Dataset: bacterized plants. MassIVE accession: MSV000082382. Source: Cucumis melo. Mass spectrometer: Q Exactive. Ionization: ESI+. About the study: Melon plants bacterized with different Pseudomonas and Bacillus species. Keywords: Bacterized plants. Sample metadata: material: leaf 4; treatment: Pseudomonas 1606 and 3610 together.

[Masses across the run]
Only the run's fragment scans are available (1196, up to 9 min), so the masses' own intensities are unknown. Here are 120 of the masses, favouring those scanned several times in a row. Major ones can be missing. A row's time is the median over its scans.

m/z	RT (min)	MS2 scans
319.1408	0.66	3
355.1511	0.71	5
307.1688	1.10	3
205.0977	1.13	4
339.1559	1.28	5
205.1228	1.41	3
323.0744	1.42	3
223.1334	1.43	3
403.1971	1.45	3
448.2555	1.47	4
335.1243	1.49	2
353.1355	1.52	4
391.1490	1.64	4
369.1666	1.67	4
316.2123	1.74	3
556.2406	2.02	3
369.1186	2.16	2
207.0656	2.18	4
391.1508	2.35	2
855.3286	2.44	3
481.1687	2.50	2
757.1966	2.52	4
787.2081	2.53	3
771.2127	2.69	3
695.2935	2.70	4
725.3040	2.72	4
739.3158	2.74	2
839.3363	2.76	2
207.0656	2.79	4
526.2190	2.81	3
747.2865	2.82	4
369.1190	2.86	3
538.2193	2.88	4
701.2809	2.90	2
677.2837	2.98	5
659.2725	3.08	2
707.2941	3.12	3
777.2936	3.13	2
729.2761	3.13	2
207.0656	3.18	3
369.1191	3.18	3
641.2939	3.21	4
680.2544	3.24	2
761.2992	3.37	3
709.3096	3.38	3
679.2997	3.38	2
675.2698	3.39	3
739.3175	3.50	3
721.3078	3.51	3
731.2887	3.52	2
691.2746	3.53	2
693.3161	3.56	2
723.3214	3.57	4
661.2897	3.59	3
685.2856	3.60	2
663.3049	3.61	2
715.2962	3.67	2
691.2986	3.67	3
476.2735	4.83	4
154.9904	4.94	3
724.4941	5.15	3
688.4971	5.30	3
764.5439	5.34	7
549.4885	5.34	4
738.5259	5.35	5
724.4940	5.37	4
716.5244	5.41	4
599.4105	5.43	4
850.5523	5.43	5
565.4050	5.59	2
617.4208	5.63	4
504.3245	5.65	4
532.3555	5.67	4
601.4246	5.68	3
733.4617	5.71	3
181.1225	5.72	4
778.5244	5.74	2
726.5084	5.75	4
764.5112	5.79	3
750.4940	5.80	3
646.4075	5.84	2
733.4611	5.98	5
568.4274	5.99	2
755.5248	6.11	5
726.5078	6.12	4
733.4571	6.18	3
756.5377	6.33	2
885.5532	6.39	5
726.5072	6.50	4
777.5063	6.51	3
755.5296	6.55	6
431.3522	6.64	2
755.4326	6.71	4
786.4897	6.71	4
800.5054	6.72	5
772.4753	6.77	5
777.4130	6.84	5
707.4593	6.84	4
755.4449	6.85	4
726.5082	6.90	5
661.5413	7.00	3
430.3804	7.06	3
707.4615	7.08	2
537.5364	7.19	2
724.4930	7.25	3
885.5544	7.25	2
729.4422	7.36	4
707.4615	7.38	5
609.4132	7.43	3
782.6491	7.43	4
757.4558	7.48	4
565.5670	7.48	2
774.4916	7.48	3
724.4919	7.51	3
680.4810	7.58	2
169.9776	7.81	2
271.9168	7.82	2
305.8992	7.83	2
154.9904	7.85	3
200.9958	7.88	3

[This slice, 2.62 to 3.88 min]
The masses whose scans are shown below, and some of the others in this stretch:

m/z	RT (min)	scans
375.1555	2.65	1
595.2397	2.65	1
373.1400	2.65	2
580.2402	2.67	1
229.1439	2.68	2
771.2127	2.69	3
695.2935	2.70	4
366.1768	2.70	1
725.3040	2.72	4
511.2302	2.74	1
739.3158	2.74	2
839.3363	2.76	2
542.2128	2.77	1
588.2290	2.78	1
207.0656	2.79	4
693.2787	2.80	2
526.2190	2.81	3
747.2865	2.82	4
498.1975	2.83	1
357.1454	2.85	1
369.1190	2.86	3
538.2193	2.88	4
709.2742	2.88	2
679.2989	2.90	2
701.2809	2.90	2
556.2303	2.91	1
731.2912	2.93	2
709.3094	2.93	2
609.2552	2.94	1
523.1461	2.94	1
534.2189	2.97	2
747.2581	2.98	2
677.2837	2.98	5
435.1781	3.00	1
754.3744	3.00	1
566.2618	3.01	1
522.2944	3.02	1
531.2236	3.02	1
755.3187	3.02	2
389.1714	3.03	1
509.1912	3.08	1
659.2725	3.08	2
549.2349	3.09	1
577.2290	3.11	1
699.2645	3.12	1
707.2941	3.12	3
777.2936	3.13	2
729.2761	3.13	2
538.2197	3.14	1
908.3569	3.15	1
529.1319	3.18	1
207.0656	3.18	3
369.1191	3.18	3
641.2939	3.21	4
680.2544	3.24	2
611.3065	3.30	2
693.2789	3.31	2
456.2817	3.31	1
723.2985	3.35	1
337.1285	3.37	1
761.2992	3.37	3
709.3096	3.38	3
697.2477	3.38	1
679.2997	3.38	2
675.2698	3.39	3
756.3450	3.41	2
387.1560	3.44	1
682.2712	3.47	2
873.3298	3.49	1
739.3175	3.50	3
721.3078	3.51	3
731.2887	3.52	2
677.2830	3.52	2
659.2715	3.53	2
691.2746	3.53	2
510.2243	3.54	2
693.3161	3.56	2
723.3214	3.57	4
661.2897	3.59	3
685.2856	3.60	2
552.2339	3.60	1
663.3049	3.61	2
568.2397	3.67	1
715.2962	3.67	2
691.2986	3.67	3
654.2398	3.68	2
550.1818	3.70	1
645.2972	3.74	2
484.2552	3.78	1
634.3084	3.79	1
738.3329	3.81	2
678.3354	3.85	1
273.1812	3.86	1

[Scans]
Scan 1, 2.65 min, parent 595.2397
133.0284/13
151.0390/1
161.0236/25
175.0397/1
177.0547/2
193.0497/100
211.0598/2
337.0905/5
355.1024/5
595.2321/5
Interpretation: Ion formula probably C29H39O13+.
Assigned peaks:
- 133.0284 C8H5O2+
- 161.0236 C9H5O3+
- 193.0497 C10H9O4+
- 355.1024 C16H19O9+

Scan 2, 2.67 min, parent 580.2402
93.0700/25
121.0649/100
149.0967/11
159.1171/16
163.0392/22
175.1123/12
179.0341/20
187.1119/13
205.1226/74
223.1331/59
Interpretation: Ion formula probably C28H38NO12+.
Assigned peaks:
- 93.0700 C7H9+
- 121.0649 C8H9O+
- 149.0967 C10H13O+
- 159.1171 C12H15+
- 163.0392 C9H7O3+
- 175.1123 C12H15O+
- 179.0341 C9H7O4+
- 187.1119 C13H15O+
- 205.1226 C13H17O2+
- 223.1331 C13H19O3+

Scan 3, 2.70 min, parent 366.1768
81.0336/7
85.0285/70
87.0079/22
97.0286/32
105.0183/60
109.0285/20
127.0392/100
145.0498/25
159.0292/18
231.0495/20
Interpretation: Likely formula C15H24O9 ([M+NH4]+, ion C15H28NO9+).
Possible structures for C15H24O9 [M+NH4]+ (probability):
- CCC=CCCOC1OC(COC(=O)CC(=O)O)C(O)C(O)C1O 0.43
- not listed 0.57
Assigned peaks:
- 81.0336 C5H5O+
- 85.0285 C4H5O2+
- 87.0079 C3H3O3+
- 97.0286 C5H5O2+
- 105.0183 C3H5O4+
- 109.0285 C6H5O2+
- 127.0392 C6H7O3+
- 145.0498 C6H9O4+
- 159.0292 C6H7O5+

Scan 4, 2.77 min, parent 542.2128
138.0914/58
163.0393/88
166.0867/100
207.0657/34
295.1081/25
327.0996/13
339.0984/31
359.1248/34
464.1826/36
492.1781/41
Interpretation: Likely formula C27H31N3O9 ([M+H]+, ion C27H32N3O9+).
Assigned peaks:
- 138.0914 C8H12NO+
- 163.0393 C9H7O3+
- 166.0867 C9H12NO2+
- 207.0657 C11H11O4+
- 295.1081 C17H15N2O3+
- 339.0984 C18H15N2O5+
- 359.1248 C18H19N2O6+
- 464.1826 C25H26N3O6+ (loss of C2H6O3)
- 492.1781 C26H26N3O7+

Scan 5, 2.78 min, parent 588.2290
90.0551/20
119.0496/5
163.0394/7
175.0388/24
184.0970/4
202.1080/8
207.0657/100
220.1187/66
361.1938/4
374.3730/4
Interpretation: Likely formula C26H37NO14 ([M+H]+, ion C26H38NO14+).
Assigned peaks:
- 90.0551 C3H8NO2+
- 119.0496 C8H7O+
- 163.0394 C9H7O3+
- 175.0388 C10H7O3+
- 202.1080 C9H16NO4+
- 207.0657 C11H11O4+
- 220.1187 C9H18NO5+

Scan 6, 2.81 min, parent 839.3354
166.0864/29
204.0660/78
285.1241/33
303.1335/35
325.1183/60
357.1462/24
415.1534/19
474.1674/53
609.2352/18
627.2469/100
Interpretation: Likely formula C41H50N4O15 ([M+H]+, ion C41H51N4O15+). Likely class: Tetrapyrroles and derivatives.
Assigned peaks:
- 166.0864 C9H12NO2+
- 204.0660 C11H10NO3+
- 285.1241 C16H17N2O3+
- 303.1335 C16H19N2O4+
- 325.1183 C18H17N2O4+
- 357.1462 C19H21N2O5+
- 474.1674 C26H24N3O6+
- 609.2352 C33H37O11+
- 627.2469 C34H35N4O8+

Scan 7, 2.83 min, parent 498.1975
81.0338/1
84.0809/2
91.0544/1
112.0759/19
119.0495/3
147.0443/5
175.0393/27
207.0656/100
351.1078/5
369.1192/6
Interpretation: Ion formula C23H32NO11+; adduct and structure open. Likely class: Cinnamic acids and derivatives.
Assigned peaks:
- 112.0759 C6H10NO+
- 147.0443 C9H7O2+
- 175.0393 C10H7O3+
- 207.0656 C11H11O4+
- 351.1078 C17H19O8+
- 369.1192 C17H21O9+

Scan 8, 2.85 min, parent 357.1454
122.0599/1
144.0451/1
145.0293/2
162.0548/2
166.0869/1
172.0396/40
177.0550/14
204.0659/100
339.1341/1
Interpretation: Ion formula C19H21N2O5+; adduct and structure open.
Assigned peaks:
- 172.0396 C10H6NO2+
- 177.0550 C10H9O3+
- 204.0659 C11H10NO3+

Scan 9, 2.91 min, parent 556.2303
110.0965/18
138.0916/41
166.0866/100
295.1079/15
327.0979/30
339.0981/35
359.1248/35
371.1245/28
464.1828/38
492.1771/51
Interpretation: Likely formula C28H33N3O9 ([M+H]+, ion C28H34N3O9+). Likely class: Tetrapyrroles and derivatives.
Assigned peaks:
- 110.0965 C7H12N+
- 138.0916 C8H12NO+
- 166.0866 C9H12NO2+
- 295.1079 C17H15N2O3+
- 327.0979 C17H15N2O5+
- 339.0981 C18H15N2O5+
- 359.1248 C18H19N2O6+
- 371.1245 C19H19N2O6+
- 464.1828 C25H26N3O6+ (loss of C3H8O3)
- 492.1771 C26H26N3O7+

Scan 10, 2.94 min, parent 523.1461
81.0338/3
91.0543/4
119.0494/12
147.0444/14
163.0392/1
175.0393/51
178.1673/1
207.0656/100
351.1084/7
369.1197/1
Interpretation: Likely formula C24H26O13 ([M+H]+, ion C24H27O13+). Likely class: Organooxygen compounds.
Assigned peaks:
- 91.0543 C7H7+
- 119.0494 C8H7O+
- 147.0444 C9H7O2+
- 175.0393 C10H7O3+
- 207.0656 C11H11O4+
- 351.1084 C17H19O8+

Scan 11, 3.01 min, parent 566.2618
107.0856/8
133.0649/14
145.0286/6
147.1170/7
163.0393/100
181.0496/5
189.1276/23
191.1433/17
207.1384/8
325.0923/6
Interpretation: Tentatively CC(=O)C=CC1=C(C)C(O)C(OC2OC(COC(=O)C=Cc3ccc(O)c(O)c3)C(O)C(O)C2O)CC1(C)C or a related isomer (C28H36O11, [M+NH4]+).
Possible structures for C28H36O11 [M+NH4]+ (probability):
- CC(=O)C=CC1=C(C)C(O)C(OC2OC(COC(=O)C=Cc3ccc(O)c(O)c3)C(O)C(O)C2O)CC1(C)C 0.27
- CC1=CC(=O)CC(C)(C)C1(O)C=CC(C)OC1OC(COC(=O)C=Cc2ccc(O)c(O)c2)C(O)C(O)C1O 0.25
- not listed 0.48
Assigned peaks:
- 107.0856 C8H11+
- 133.0649 C9H9O+
- 145.0286 C9H5O2+
- 147.1170 C11H15+
- 163.0393 C9H7O3+
- 181.0496 C9H9O4+
- 189.1276 C13H17O+
- 191.1433 C13H19O+
- 207.1384 C13H19O2+
- 325.0923 C15H17O8+

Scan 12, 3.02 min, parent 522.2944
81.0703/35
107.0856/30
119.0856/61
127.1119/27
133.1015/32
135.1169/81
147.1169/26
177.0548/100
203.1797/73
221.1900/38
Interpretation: Likely formula C24H40O11 ([M+NH4]+, ion C24H44NO11+).
Assigned peaks:
- 81.0703 C6H9+
- 107.0856 C8H11+
- 119.0856 C9H11+
- 127.1119 C8H15O+
- 133.1015 C10H13+
- 135.1169 C10H15+
- 147.1169 C11H15+
- 177.0548 C10H9O3+
- 203.1797 C15H23+
- 221.1900 C15H25O+

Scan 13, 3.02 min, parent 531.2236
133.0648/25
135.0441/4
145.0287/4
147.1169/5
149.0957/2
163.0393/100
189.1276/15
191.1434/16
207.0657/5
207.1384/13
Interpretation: Elutes with scan 11, and the two masses fit one molecule, C28H36O11, as [M+NH4]+ there and [M+H-H2O]+ here. So this ion is probably C28H35O10+.
Assigned peaks:
- 133.0648 C9H9O+
- 135.0441 C8H7O2+
- 145.0287 C9H5O2+
- 147.1169 C11H15+
- 163.0393 C9H7O3+
- 189.1276 C13H17O+
- 191.1434 C13H19O+
- 207.0657 C11H11O4+
- 207.1384 C13H19O2+

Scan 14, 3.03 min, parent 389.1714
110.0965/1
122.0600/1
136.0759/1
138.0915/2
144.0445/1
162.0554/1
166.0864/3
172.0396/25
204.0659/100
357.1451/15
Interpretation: Likely formula C20H24N2O6 ([M+H]+, ion C20H25N2O6+).
Assigned peaks:
- 172.0396 C10H6NO2+
- 204.0659 C11H10NO3+
- 357.1451 C19H21N2O5+ (loss of CH4O)

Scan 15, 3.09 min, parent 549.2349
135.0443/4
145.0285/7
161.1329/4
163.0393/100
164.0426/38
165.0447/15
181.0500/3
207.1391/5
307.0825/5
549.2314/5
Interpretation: Likely formula C28H36O11 ([M+H]+, ion C28H37O11+).
Possible structures for C28H36O11 [M+H]+ (probability):
- CC(=O)C=CC1=C(C)C(O)C(OC2OC(COC(=O)C=Cc3ccc(O)c(O)c3)C(O)C(O)C2O)CC1(C)C 0.35
- CC1=CC(=O)CC(C)(C)C1(O)C=CC(C)OC1OC(COC(=O)C=Cc2ccc(O)c(O)c2)C(O)C(O)C1O 0.21
- not listed 0.44
Assigned peaks:
- 135.0443 C8H7O2+
- 145.0285 C9H5O2+
- 163.0393 C9H7O3+
- 207.1391 C13H19O2+
- 307.0825 C15H15O7+
- 549.2314 precursor

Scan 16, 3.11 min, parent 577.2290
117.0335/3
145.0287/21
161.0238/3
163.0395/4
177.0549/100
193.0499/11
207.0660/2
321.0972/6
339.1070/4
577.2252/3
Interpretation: Ion formula probably C29H37O12+.
Assigned peaks:
- 145.0287 C9H5O2+
- 177.0549 C10H9O3+
- 193.0499 C10H9O4+
- 321.0972 C16H17O7+
- 577.2252 precursor

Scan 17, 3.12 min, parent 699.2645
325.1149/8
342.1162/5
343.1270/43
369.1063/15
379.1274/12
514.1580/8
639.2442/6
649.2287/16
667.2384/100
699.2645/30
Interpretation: Likely formula C35H40N4O10 ([M+Na]+, ion C35H40N4NaO10+). Likely class: Tetrapyrroles and derivatives.
Possible structures for C35H40N4O10 [M+Na]+ (probability):
- Ep-PxB-3, COC(=O)C1C(=O)c2c([nH]c(Cc3[nH]c(C=O)c(C)c3CCO)c2C)C1c1[nH]c(C=C2NC(=O)C(C(O)CO)=C2C)c(C)c1CCC(=O)O (in silico) 0.21
- not listed 0.79
Assigned peaks:
- 325.1149 C13H17N4O6+
- 342.1162 C13H21NNaO8+
- 343.1270 C16H20N2NaO5+
- 369.1063 C17H18N2NaO6+
- 379.1274 C19H20N2NaO5+
- 514.1580 C26H25N3NaO7+
- 639.2442 C33H36N4NaO8+ (loss of C2H4O2)
- 667.2384 C34H36N4NaO9+ (loss of CH4O)
- 699.2645 precursor

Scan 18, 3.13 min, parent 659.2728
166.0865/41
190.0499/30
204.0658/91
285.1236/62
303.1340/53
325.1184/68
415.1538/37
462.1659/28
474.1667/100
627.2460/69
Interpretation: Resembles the [M+H]+ spectrum of Ep-PxB-6 (C=CC1=C(C)C(=Cc2[nH]c(C3c4[nH]c(Cc5[nH]c(C=O)c(C)c5CCO)c(C)c4C(=O)C3C(=O)OC)c(CCC(=O)O)c2C)NC1=O, m/z 643.2762); the precursor differs by +O. 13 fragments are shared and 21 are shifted. Formula C35H38N4O9, [M+H]+. Most simply an extra oxygen (hydroxylated or oxidized form), position undetermined. The scaffold is a hypothesis.
Assigned peaks:
- 166.0865 C9H12NO2+
- 190.0499 C10H8NO3+
- 204.0658 C11H10NO3+
- 285.1236 C16H17N2O3+
- 303.1340 C16H19N2O4+
- 325.1184 C18H17N2O4+
- 415.1538 C26H23O5+
- 462.1659 C25H24N3O6+
- 474.1667 C26H24N3O6+
- 627.2460 C34H35N4O8+ (loss of CH4O)

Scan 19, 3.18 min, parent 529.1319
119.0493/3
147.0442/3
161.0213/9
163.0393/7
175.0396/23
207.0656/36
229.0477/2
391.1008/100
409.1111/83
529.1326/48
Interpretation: Likely formula C24H26O12 ([M+Na]+, ion C24H26NaO12+). Likely class: Cinnamic acids and derivatives.
Assigned peaks:
- 161.0213 C7H6NaO3+
- 163.0393 C9H7O3+
- 175.0396 C10H7O3+
- 207.0656 C11H11O4+
- 391.1008 C17H20NaO9+
- 409.1111 C17H22NaO10+
- 529.1326 precursor

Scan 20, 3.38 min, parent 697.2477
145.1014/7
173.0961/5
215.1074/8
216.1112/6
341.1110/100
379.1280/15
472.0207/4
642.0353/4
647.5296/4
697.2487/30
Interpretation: Likely formula C35H38N4O10 ([M+Na]+, ion C35H38N4NaO10+). A better scan would help confirm this.
Assigned peaks:
- 145.1014 C11H13+
- 173.0961 C12H13O+
- 215.1074 C14H15O2+
- 216.1112 C10H15N3NaO+
- 341.1110 C16H18N2NaO5+
- 697.2487 precursor

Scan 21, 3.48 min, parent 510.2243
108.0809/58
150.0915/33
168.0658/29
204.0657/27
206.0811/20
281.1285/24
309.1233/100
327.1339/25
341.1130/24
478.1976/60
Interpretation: Ion formula probably C27H32N3O7+.
Assigned peaks:
- 108.0809 C7H10N+
- 150.0915 C9H12NO+
- 168.0658 C8H10NO3+
- 204.0657 C11H10NO3+
- 206.0811 C11H12NO3+
- 281.1285 C17H17N2O2+
- 309.1233 C18H17N2O3+
- 327.1339 C18H19N2O4+
- 341.1130 C18H17N2O5+
- 478.1976 C26H28N3O6+ (loss of CH4O)

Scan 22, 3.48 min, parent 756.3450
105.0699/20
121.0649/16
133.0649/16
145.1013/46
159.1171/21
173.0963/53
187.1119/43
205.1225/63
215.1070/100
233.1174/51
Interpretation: Ion formula probably C36H54NO16+.
Assigned peaks:
- 105.0699 C8H9+
- 121.0649 C8H9O+
- 133.0649 C9H9O+
- 145.1013 C11H13+
- 159.1171 C12H15+
- 173.0963 C12H13O+
- 187.1119 C13H15O+
- 205.1225 C13H17O2+
- 215.1070 C14H15O2+
- 233.1174 C14H17O3+

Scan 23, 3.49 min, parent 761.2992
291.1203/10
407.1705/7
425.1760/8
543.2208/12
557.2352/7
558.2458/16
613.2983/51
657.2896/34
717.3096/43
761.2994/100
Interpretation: Likely formula C36H50O16 ([M+Na]+, ion C36H50NaO16+).
Assigned peaks:
- 291.1203 C14H20NaO5+
- 407.1705 C21H27O8+
- 543.2208 C27H36NaO10+
- 557.2352 C28H38NaO10+
- 613.2983 C32H46NaO10+
- 717.3096 C35H50NaO14+ (loss of CO2)
- 761.2994 precursor

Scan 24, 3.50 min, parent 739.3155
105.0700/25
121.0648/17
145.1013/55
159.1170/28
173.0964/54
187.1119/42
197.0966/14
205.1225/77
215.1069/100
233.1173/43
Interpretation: Ion formula probably C36H51O16+. Another ion of the same compound would help confirm this.
Assigned peaks:
- 105.0700 C8H9+
- 121.0648 C8H9O+
- 145.1013 C11H13+
- 159.1170 C12H15+
- 173.0964 C12H13O+
- 187.1119 C13H15O+
- 197.0966 C14H13O+
- 205.1225 C13H17O2+
- 215.1069 C14H15O2+
- 233.1173 C14H17O3+

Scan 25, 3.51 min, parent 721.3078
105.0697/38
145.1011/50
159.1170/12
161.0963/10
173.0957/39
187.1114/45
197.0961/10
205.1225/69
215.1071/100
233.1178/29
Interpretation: Ranked ion formulas (unconfirmed): C36H49O15+ 0.85. If right, neutral C36H48O15, [M+H]+. If C36H49O15+: assigned ions: 233.1178 C14H17O3+, 215.1071 C14H15O2+, 205.1225 C13H17O2+, 197.0961 C14H13O+, 187.1114 C13H15O+, 173.0957 C12H13O+, 161.0963 C11H13O+, 159.1170 C12H15+, 145.1011 C11H13+, 105.0697 C8H9+.

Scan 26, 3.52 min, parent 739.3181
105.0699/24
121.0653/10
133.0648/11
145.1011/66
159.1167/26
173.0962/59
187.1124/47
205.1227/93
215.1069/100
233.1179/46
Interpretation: Ion formula probably C36H51O16+. Another ion of the same compound would help confirm this.
Assigned peaks:
- 105.0699 C8H9+
- 121.0653 C8H9O+
- 133.0648 C9H9O+
- 145.1011 C11H13+
- 159.1167 C12H15+
- 173.0962 C12H13O+
- 187.1124 C13H15O+
- 205.1227 C13H17O2+
- 215.1069 C14H15O2+
- 233.1179 C14H17O3+

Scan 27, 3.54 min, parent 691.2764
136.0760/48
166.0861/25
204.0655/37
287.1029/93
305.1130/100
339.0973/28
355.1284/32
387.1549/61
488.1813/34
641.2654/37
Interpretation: By mass alone: 136.0760 C8H10NO+.

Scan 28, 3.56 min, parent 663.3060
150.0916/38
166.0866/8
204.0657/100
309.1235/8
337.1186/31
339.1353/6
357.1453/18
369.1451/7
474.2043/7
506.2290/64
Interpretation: Likely formula C35H42N4O9 ([M+H]+, ion C35H43N4O9+). A better scan would help confirm this.
Assigned peaks:
- 150.0916 C9H12NO+
- 166.0866 C9H12NO2+
- 204.0657 C11H10NO3+
- 309.1235 C18H17N2O3+
- 337.1186 C19H17N2O4+
- 339.1353 C19H19N2O4+
- 357.1453 C19H21N2O5+
- 369.1451 C20H21N2O5+
- 506.2290 C28H32N3O6+

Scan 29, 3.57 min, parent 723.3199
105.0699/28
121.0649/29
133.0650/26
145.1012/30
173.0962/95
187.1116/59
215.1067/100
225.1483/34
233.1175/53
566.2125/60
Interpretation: By mass alone: 145.1012 C11H13+, 121.0649 C8H9O+, 105.0699 C8H9+.

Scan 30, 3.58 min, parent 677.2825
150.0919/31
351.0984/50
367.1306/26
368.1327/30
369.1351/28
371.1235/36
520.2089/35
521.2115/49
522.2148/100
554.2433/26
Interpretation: Ion formula probably C35H41N4O10+. A better scan would help confirm this.
Assigned peaks:
- 150.0919 C9H12NO+
- 351.0984 C19H15N2O5+
- 367.1306 C20H19N2O5+
- 368.1327 C15H20N4O7+•
- 371.1235 C19H19N2O6+
- 520.2089 C28H30N3O7+
- 554.2433 C33H34N2O6+•

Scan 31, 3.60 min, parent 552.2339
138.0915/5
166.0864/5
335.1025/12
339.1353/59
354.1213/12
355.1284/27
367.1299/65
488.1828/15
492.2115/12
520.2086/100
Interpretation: Likely formula C29H33N3O8 ([M+H]+, ion C29H34N3O8+). Likely class: Tetrapyrroles and derivatives.
Assigned peaks:
- 138.0915 C8H12NO+
- 166.0864 C9H12NO2+
- 335.1025 C19H15N2O4+
- 339.1353 C19H19N2O4+
- 354.1213 C19H18N2O5+•
- 355.1284 C19H19N2O5+
- 367.1299 C20H19N2O5+
- 488.1828 C27H26N3O6+
- 520.2086 C28H30N3O7+ (loss of CH4O)

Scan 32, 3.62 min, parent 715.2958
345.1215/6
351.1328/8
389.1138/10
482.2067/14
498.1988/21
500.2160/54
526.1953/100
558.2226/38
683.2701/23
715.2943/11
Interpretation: Likely formula C36H44N4O10 ([M+Na]+, ion C36H44N4NaO10+). Likely class: Tetrapyrroles and derivatives.
Assigned peaks:
- 345.1215 C19H18N2NaO3+
- 351.1328 C18H20N2NaO4+
- 389.1138 C22H17N2O5+
- 498.1988 C27H29N3NaO5+
- 500.2160 C27H31N3NaO5+
- 526.1953 C28H29N3NaO6+
- 683.2701 C35H40N4NaO9+ (loss of CH4O)
- 715.2943 precursor

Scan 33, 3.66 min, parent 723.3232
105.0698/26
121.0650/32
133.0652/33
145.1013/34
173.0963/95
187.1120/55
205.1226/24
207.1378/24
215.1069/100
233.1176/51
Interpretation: Ranked ion formulas (unconfirmed): C36H51O15+ 0.79. If right, neutral C36H50O15, [M+H]+. If C36H51O15+: assigned product ions: 233.1176 C14H17O3+, 215.1069 C14H15O2+, 207.1378 C13H19O2+, 205.1226 C13H17O2+, 187.1120 C13H15O+, 173.0963 C12H13O+, 145.1013 C11H13+, 133.0652 C9H9O+, 121.0650 C8H9O+, 105.0698 C8H9+.

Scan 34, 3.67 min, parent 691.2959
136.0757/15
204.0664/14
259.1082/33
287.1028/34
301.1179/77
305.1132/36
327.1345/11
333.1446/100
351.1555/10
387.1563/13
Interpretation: By mass alone: 136.0757 C8H10NO+.

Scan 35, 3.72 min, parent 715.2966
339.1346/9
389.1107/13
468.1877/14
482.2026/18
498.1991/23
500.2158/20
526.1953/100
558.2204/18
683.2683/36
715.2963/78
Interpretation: Likely formula C36H44N4O10 ([M+Na]+, ion C36H44N4NaO10+). Likely class: Tetrapyrroles and derivatives.
Assigned peaks:
- 339.1346 C19H19N2O4+
- 468.1877 C22H30NO10+
- 482.2026 C23H32NO10+
- 498.1991 C27H29N3NaO5+
- 500.2158 C27H31N3NaO5+
- 526.1953 C28H29N3NaO6+
- 558.2204 C29H33N3NaO7+
- 683.2683 C35H40N4NaO9+ (loss of CH4O)
- 715.2963 precursor

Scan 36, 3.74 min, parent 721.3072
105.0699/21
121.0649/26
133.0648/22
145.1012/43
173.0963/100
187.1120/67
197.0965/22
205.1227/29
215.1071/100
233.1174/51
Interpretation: Ranked ion formulas (unconfirmed): C36H49O15+ 0.80. If right, neutral C36H48O15, [M+H]+. If C36H49O15+: assigned ions: 233.1174 C14H17O3+, 215.1071 C14H15O2+, 205.1227 C13H17O2+, 197.0965 C14H13O+, 187.1120 C13H15O+, 173.0963 C12H13O+, 145.1012 C11H13+, 133.0648 C9H9O+, 121.0649 C8H9O+, 105.0699 C8H9+.

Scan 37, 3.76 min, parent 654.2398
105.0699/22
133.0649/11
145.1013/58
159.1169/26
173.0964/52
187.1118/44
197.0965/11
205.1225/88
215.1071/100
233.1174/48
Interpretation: Ranked ion formulas (unconfirmed): C30H40NO15+ 0.78. If right, neutral C30H36O15, [M+NH4]+. If C30H40NO15+: assigned ions: 233.1174 C14H17O3+, 215.1071 C14H15O2+, 205.1225 C13H17O2+, 197.0965 C14H13O+, 187.1118 C13H15O+, 173.0964 C12H13O+, 159.1169 C12H15+, 145.1013 C11H13+, 133.0649 C9H9O+, 105.0699 C8H9+.

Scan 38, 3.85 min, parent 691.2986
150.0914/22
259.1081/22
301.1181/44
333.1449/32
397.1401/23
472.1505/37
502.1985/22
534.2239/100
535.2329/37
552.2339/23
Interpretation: Ion formula probably C36H43N4O10+.
Assigned peaks:
- 150.0914 C9H12NO+
- 259.1081 C14H15N2O3+
- 301.1181 C16H17N2O4+
- 333.1449 C17H21N2O5+
- 397.1401 C21H21N2O6+
- 472.1505 C26H22N3O6+
- 502.1985 C28H28N3O6+
- 534.2239 C29H32N3O7+
- 535.2329 C31H35O8+
- 552.2339 C29H34N3O8+

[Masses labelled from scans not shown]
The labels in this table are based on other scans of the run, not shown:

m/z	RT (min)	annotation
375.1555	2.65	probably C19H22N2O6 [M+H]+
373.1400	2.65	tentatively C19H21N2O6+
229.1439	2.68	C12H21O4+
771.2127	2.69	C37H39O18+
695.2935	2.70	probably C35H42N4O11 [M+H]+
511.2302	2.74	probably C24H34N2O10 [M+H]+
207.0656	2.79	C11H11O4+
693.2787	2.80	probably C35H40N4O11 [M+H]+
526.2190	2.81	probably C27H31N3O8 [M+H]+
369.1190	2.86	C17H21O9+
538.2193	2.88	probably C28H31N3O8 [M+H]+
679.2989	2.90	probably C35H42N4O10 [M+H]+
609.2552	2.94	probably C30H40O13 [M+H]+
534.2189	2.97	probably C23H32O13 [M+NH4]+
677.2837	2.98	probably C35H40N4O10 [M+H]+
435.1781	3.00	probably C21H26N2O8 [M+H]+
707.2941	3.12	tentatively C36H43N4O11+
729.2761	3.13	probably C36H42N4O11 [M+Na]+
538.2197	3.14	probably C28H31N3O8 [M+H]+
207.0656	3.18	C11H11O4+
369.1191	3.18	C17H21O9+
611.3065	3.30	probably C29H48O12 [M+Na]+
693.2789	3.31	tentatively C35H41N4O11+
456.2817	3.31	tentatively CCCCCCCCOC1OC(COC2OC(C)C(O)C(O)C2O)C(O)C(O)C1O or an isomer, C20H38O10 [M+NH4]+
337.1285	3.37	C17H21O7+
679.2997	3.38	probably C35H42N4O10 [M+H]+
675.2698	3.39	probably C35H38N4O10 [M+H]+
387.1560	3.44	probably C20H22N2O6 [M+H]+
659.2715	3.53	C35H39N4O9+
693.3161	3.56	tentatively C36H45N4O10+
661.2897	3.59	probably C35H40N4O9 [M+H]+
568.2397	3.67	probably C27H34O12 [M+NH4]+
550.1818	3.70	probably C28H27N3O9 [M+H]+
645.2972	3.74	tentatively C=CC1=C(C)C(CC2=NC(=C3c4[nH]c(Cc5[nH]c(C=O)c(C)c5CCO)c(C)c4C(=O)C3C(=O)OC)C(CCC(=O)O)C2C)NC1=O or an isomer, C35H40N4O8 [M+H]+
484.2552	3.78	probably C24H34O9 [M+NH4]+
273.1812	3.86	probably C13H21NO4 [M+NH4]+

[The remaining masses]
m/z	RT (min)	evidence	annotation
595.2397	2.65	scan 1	tentatively C29H39O13+
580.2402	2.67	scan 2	tentatively C28H38NO12+
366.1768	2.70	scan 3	probably C15H24O9 [M+NH4]+
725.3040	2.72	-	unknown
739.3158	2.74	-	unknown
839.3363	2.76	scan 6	probably C41H50N4O15 [M+H]+
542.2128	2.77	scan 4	probably C27H31N3O9 [M+H]+
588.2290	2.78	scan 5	probably C26H37NO14 [M+H]+
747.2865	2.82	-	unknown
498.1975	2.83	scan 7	C23H32NO11+
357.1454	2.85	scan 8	C19H21N2O5+
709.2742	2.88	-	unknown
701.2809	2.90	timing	probably [M+Na]+ of the molecule that gives 679.2989 (C35H42N4O10)
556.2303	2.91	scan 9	probably C28H33N3O9 [M+H]+
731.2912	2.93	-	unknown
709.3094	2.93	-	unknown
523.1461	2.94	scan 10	probably C24H26O13 [M+H]+
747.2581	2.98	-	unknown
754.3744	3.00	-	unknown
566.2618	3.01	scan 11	tentatively CC(=O)C=CC1=C(C)C(O)C(OC2OC(COC(=O)C=Cc3ccc(O)c(O)c3)C(O)C(O)C2O)CC1(C)C or an isomer, C28H36O11 [M+NH4]+
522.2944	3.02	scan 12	probably C24H40O11 [M+NH4]+
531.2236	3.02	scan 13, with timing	probably [M+H-H2O]+ of the molecule that gives 566.2618 (C28H36O11)
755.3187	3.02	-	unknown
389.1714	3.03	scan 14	probably C20H24N2O6 [M+H]+
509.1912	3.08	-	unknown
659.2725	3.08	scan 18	probably C35H38N4O9 [M+H]+
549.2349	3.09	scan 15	probably C28H36O11 [M+H]+
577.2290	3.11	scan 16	tentatively C29H37O12+
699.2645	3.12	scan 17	probably C35H40N4O10 [M+Na]+
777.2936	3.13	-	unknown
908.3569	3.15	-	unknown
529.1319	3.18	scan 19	probably C24H26O12 [M+Na]+
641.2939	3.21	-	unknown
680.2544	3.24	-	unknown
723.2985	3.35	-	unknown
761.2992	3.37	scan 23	probably C36H50O16 [M+Na]+
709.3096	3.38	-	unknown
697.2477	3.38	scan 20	probably C35H38N4O10 [M+Na]+
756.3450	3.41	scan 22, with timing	probably [M+NH4]+ of the molecule that gives 761.2992 (C36H50O16)
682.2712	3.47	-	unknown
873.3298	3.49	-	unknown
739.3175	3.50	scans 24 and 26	tentatively C36H51O16+
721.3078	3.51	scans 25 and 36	unknown
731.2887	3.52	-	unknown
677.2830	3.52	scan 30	tentatively C35H41N4O10+
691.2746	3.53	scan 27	unknown
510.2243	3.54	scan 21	tentatively C27H32N3O7+
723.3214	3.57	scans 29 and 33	unknown
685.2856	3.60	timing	probably [M+Na]+ of the molecule that gives 663.3049 (C35H42N4O9)
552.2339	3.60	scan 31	probably C29H33N3O8 [M+H]+
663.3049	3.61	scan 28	probably C35H42N4O9 [M+H]+
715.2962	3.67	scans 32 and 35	probably C36H44N4O10 [M+Na]+
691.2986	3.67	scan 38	tentatively C36H43N4O10+
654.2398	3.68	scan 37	unknown
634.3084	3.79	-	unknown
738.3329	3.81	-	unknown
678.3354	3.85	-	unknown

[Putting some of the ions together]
- At 2.90 min, 2 masses probably come from one molecule, C35H42N4O10: 679.2989 [M+H]+ and 701.2809 [M+Na]+.
- At 3.01 min, 2 masses probably come from one molecule, tentatively CC(=O)C=CC1=C(C)C(O)C(OC2OC(COC(=O)C=Cc3ccc(O)c(O)c3)C(O)C(O)C2O)CC1(C)C or an isomer (C28H36O11): 566.2618 [M+NH4]+ and 531.2236 [M+H-H2O]+.
- At 3.37 min, 2 masses probably come from one molecule, C36H50O16: 761.2992 [M+Na]+ and 756.3450 [M+NH4]+.
- At 3.61 min, 2 masses probably come from one molecule, C35H42N4O9: 663.3049 [M+H]+ and 685.2856 [M+Na]+.